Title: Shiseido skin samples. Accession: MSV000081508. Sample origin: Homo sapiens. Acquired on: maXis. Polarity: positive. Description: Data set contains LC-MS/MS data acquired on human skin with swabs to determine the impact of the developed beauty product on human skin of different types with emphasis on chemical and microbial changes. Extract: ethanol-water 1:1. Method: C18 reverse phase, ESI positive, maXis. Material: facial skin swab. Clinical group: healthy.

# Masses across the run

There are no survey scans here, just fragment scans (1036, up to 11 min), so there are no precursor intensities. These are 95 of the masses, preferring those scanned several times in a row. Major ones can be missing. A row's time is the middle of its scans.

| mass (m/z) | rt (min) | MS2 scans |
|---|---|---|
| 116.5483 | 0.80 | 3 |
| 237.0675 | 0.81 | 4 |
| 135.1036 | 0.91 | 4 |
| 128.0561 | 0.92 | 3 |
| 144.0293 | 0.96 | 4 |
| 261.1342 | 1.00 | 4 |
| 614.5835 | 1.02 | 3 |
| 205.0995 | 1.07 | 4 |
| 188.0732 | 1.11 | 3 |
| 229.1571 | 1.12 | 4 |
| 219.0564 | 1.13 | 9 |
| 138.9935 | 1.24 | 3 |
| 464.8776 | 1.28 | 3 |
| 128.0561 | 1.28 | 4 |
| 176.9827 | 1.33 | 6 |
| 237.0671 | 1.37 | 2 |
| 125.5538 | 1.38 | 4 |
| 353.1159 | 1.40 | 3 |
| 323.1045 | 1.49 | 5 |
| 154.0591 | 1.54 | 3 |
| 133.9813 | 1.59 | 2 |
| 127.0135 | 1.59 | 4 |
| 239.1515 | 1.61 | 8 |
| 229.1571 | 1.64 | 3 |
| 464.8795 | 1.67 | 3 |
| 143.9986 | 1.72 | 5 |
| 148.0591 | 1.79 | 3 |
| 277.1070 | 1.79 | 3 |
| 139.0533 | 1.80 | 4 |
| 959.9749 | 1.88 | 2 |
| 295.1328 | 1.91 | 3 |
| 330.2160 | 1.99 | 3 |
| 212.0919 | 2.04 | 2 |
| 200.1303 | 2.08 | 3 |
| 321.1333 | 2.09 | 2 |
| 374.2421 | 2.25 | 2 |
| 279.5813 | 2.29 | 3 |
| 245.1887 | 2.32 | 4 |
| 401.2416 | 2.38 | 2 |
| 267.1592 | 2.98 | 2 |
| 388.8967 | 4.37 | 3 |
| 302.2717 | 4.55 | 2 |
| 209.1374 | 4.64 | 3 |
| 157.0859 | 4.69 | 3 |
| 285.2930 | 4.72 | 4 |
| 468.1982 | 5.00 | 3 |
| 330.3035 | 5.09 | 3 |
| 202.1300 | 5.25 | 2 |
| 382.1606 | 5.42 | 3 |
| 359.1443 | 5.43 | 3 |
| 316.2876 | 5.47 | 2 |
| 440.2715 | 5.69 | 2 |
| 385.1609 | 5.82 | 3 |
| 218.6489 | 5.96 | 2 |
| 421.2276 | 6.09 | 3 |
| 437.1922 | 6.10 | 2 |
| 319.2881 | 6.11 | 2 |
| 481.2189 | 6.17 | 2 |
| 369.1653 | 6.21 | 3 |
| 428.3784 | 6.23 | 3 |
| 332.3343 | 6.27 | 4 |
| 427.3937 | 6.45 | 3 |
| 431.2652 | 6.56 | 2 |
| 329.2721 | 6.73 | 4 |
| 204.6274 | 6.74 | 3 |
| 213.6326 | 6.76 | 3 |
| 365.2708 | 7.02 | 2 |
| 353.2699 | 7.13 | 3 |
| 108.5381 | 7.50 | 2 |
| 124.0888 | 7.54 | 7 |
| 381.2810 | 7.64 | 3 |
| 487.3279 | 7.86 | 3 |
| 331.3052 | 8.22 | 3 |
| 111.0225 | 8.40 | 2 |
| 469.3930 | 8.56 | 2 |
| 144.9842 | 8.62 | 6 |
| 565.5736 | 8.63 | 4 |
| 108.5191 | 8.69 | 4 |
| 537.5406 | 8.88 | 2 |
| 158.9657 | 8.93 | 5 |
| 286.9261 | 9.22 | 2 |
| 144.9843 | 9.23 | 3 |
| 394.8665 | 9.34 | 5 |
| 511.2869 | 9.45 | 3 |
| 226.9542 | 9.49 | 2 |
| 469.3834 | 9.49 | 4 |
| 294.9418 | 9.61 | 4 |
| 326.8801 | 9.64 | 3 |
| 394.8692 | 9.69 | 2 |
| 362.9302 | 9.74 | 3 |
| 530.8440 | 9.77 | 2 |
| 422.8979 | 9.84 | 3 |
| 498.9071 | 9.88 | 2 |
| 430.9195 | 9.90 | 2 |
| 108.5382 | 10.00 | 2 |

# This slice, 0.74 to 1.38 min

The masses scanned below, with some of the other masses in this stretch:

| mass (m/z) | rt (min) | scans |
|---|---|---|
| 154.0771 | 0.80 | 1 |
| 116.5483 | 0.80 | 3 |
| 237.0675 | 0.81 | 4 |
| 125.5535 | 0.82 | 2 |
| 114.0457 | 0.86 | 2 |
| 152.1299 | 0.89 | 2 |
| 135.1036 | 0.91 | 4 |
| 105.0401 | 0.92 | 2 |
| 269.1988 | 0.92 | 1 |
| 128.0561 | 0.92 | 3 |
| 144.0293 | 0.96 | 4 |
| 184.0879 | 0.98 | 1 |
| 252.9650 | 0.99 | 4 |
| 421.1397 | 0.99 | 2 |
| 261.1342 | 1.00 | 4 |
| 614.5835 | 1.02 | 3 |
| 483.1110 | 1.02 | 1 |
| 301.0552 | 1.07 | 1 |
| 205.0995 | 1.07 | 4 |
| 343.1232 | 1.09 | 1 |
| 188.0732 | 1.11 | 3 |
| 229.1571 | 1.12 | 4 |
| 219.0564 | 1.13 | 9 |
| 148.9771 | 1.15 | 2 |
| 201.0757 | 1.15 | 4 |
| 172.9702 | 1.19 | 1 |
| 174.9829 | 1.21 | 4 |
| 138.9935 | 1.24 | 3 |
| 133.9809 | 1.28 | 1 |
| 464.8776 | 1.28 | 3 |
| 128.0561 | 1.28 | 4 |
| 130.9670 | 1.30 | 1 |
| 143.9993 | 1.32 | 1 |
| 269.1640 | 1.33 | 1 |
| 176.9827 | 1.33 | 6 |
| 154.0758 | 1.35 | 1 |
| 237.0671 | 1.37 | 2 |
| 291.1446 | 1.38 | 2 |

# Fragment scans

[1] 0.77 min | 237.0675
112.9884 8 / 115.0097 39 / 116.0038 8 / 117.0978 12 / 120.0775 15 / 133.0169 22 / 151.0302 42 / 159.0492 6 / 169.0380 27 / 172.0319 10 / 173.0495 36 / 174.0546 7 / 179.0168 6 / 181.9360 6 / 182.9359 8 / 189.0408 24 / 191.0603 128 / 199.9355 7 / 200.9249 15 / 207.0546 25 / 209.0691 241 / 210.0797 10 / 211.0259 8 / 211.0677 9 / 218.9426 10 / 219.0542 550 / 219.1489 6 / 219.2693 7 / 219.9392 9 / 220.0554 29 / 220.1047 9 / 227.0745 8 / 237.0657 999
C14H9N2O2+; most likely C14H8N2O2 as [M+H]+. No structure assigned. This scan alone may not settle the call. (p = 0.73).
Structure candidates for C14H8N2O2 [M+H]+, most likely first:
O=c1[nH]c2cc3c4c(cccc4c2[nH]c1=O)C=C3 (20%)
O=c1ccc2nc(O)cc3c4ccccc4n1c23 (8%)
O=c1cccc(C#CC#Cc2cccc(=O)[nH]2)[nH]1 (6%)
something else (66%)
Fragment ions:
191.0603 = C13H7N2+
207.0546 = C13H7N2O+
209.0691 = C13H9N2O+
237.0657 = precursor

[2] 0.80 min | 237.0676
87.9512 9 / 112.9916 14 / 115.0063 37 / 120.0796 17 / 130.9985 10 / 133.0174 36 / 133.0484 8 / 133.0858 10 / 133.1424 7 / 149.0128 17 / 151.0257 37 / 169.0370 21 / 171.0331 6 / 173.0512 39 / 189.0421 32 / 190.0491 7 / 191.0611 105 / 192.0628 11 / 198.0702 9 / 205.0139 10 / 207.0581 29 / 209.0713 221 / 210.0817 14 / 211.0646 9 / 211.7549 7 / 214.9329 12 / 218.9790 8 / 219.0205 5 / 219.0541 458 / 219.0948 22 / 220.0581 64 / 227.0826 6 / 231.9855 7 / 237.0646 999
C14H9N2O2+; most likely C14H8N2O2 as [M+H]+. No structure assigned. This scan alone may not settle the call. (p = 0.82).
Structure candidates for C14H8N2O2 [M+H]+, most likely first:
O=c1[nH]c2cc3c4c(cccc4c2[nH]c1=O)C=C3 (22%)
O=c1ccc2nc(O)cc3c4ccccc4n1c23 (9%)
O=c1cccc(C#CC#Cc2cccc(=O)[nH]2)[nH]1 (7%)
something else (62%)
Fragment ions:
191.0611 = C13H7N2+
209.0713 = C13H9N2O+
237.0646 = precursor

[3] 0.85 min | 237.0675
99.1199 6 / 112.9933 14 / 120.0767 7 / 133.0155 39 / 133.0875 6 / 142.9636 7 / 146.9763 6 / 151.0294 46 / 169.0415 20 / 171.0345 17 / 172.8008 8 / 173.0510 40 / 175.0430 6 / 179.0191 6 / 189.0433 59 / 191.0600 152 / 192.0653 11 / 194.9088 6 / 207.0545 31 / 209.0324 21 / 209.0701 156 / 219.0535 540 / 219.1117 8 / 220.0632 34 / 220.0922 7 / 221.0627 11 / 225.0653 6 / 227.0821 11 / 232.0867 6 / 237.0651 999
C14H9N2O2+; most likely C14H8N2O2 as [M+H]+. No structure assigned. This scan alone may not settle the call. (p = 0.80).
Structure candidates for C14H8N2O2 [M+H]+, most likely first:
O=c1[nH]c2cc3c4c(cccc4c2[nH]c1=O)C=C3 (20%)
O=c1ccc2nc(O)cc3c4ccccc4n1c23 (8%)
O=c1cccc(C#CC#Cc2cccc(=O)[nH]2)[nH]1 (6%)
something else (66%)
Fragment ions:
191.0600 = C13H7N2+
207.0545 = C13H7N2O+
209.0701 = C13H9N2O+
237.0651 = precursor

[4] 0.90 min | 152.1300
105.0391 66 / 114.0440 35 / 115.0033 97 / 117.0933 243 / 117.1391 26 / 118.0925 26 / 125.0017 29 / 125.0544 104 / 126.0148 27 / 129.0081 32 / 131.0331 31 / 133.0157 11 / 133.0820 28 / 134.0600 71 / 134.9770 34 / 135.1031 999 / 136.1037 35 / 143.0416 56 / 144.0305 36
C6H18NO3+; most likely C6H14O3 as [M+NH4]+. No structure assigned. This scan alone may not settle the call. (p = 0.70).
Structure candidates for C6H14O3 [M+NH4]+, most likely first:
1,1'-oxydi-2-propanol, CC(O)COCC(C)O (11%)
poly(propylene glycol) macromolecule, CC(O)COC(C)CO (8%)
3-(3-hydroxypropoxy)propan-1-ol, OCCCOCCCO (5%)
something else (76%)
Fragment ions:
135.1031 = C6H15O3+

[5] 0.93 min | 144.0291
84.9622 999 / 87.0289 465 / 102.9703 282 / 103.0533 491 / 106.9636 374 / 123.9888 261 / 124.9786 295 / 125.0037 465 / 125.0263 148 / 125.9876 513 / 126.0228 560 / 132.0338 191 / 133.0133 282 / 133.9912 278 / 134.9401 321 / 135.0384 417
Reads as inorganic or metal-containing ion. This scan alone may not settle the call. (p = 0.71)

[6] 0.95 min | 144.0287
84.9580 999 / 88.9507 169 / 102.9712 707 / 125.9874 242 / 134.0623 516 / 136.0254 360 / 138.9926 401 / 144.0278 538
Reads as inorganic or metal-containing ion. (p = 0.80)

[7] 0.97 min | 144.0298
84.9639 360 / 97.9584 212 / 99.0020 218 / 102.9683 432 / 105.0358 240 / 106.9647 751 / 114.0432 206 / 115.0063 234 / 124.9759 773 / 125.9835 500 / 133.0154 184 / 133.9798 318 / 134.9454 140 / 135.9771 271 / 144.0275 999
Reads as inorganic or metal-containing ion. This scan alone may not settle the call. (p = 0.76)

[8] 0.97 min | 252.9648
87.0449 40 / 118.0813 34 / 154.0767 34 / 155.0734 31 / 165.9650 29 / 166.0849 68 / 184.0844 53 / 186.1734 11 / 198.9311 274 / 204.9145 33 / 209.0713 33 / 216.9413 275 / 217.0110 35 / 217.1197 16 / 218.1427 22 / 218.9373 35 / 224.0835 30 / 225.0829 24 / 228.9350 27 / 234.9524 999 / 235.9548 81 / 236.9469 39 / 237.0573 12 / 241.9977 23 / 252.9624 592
Reads as inorganic or metal-containing ion. (p = 0.80)

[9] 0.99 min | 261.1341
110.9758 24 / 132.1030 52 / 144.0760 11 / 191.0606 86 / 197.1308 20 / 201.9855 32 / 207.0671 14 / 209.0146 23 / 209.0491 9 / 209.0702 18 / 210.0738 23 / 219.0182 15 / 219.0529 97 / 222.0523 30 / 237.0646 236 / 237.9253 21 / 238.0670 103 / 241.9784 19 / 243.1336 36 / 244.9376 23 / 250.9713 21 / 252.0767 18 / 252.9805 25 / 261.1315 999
Tentative composition C10H22NaO6+. Another ion of the same compound would help confirm this.

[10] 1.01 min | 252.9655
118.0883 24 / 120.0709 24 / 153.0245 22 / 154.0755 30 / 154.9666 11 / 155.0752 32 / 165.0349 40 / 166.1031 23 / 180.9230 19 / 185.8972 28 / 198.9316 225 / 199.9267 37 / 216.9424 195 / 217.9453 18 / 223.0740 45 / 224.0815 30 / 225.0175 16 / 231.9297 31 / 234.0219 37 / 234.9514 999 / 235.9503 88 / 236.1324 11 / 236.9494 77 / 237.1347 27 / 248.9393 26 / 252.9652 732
Reads as inorganic or metal-containing ion. (p = 0.80)

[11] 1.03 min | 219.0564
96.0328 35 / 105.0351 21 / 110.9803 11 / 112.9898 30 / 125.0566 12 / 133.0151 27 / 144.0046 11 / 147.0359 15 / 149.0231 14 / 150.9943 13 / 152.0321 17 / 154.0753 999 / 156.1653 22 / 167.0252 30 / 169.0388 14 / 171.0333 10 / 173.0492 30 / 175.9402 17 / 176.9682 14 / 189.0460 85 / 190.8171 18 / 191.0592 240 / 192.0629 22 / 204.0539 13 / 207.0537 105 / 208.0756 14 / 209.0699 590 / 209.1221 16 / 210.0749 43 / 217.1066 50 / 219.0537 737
Tentative composition C14H7N2O+. Another ion of the same compound would help confirm this. Much of the strong signal is not assigned to this ion.

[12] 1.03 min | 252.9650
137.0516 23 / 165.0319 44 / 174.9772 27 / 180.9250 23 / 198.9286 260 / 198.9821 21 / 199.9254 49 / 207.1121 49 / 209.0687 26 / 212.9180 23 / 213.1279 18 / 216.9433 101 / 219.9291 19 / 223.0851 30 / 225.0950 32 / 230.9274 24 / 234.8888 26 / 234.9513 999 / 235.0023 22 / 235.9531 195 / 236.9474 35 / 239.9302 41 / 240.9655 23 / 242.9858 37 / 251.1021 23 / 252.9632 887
Reads as inorganic or metal-containing ion. (p = 0.80)

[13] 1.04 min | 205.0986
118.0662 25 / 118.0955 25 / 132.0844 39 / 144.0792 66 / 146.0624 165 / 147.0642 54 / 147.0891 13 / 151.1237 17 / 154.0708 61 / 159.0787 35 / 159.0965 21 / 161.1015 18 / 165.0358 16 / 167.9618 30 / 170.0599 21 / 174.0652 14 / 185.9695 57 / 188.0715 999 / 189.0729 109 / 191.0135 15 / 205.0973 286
[M+H]+ of C11H12N2O2, probably Tryptophan, NC(Cc1c[nH]c2ccccc12)C(=O)O. (p = 0.72). Likely class: Indoles and derivatives. This scan alone may not settle the call.
Structure candidates for C11H12N2O2 [M+H]+, most likely first:
Tryptophan, NC(Cc1c[nH]c2ccccc12)C(=O)O (72%)
something else (28%)
Fragment ions:
144.0792 = C10H10N+
188.0715 = C11H10NO2+
205.0973 = precursor

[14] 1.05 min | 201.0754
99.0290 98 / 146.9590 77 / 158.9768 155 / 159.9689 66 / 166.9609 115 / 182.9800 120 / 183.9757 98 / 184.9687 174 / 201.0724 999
Reads as inorganic or metal-containing ion. This scan alone may not settle the call. (p = 0.78)

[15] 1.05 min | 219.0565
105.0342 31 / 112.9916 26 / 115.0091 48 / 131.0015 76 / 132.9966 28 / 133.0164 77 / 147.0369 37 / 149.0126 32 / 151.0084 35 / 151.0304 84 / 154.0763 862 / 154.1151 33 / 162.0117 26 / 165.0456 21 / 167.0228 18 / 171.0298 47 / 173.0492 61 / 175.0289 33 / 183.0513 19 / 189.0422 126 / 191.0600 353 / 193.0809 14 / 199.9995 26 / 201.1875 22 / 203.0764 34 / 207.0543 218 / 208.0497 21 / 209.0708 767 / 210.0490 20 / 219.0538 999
Likely calcium adduct ion: CaC7H15O5+. This scan alone may not settle the call. (p = 0.83)

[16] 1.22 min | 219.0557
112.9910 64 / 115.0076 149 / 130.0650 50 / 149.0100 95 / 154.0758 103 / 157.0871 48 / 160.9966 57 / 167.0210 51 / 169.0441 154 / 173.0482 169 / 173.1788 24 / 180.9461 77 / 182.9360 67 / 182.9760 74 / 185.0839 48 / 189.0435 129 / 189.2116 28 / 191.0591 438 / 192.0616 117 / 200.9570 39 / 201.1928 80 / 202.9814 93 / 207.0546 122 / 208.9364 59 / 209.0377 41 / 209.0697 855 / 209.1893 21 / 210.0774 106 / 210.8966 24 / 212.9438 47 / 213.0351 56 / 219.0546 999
Reads as metal adduct ion. (p = 0.59)

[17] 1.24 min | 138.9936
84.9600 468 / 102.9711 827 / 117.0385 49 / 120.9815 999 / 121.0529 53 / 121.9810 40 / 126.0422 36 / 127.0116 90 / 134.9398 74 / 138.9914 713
Likely calcium adduct ion: CaCH7O5+. (p = 0.79)

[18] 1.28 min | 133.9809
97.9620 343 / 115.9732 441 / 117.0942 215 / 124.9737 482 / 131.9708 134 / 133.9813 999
Reads as inorganic or metal-containing ion. This scan alone may not settle the call. (p = 0.63)

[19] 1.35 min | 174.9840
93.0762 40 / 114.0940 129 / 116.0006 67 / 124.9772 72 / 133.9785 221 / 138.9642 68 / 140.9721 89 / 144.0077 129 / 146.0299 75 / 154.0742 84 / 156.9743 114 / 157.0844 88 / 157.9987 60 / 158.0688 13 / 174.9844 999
Reads as inorganic or metal-containing ion. This scan alone may not settle the call. (p = 0.78)

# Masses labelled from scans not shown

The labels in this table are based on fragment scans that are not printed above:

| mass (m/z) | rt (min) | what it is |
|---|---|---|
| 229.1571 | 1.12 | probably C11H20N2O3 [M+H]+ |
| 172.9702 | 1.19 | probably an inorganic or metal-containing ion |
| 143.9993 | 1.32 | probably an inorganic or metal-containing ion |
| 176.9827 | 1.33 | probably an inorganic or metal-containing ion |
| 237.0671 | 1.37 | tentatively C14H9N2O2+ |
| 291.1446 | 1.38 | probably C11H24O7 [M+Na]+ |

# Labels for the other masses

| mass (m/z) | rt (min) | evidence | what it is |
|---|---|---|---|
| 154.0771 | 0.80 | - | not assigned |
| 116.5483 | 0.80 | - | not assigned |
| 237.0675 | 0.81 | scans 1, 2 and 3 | probably C14H8N2O2 [M+H]+ |
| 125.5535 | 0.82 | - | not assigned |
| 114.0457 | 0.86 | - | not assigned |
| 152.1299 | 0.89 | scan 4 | probably C6H14O3 [M+NH4]+ |
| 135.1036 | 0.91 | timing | probably [M+H]+ of the molecule that gives 152.1299 (C6H14O3) |
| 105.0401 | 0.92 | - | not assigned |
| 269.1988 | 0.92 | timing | probably [2M+H]+ of the molecule that gives 152.1299 (C6H14O3) |
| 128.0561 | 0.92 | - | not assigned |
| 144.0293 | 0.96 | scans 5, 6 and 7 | probably an inorganic or metal-containing ion |
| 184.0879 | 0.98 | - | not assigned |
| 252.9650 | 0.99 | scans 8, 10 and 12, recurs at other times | probably an inorganic or metal-containing ion (perhaps background, or a peak's tail) |
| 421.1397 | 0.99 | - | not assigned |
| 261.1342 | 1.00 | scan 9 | tentatively C10H22NaO6+ |
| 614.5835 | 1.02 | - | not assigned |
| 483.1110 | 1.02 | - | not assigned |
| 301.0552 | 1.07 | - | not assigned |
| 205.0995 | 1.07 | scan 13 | likely Tryptophan, C11H12N2O2 [M+H]+ |
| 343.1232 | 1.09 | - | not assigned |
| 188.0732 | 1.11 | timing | probably [M+H-NH3]+ of the molecule that gives 205.0995 (likely Tryptophan) |
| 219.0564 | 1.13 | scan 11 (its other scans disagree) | tentatively C14H7N2O+ (the spectrum may be mixed) |
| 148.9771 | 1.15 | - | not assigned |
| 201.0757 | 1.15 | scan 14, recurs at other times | probably an inorganic or metal-containing ion (perhaps background, or a peak's tail) |
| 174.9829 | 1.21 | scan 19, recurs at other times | probably an inorganic or metal-containing ion (perhaps background, or a peak's tail) |
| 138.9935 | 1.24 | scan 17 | probably a calcium adduct ion |
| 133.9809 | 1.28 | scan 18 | probably an inorganic or metal-containing ion |
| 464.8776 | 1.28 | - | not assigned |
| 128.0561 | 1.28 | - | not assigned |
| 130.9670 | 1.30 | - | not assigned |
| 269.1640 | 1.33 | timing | probably [M+H]+ of the molecule that gives 291.1446 (C11H24O7) |
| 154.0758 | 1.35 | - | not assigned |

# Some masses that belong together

- At 0.89 min, 3 masses probably come from one molecule, C6H14O3: 152.1299 [M+NH4]+, 135.1036 [M+H]+ and 269.1988 [2M+H]+.
- At 1.07 min, 2 masses probably come from one molecule, likely Tryptophan (C11H12N2O2): 205.0995 [M+H]+ and 188.0732 [M+H-NH3]+.
- At 1.38 min, 2 masses probably come from one molecule, C11H24O7: 291.1446 [M+Na]+ and 269.1640 [M+H]+.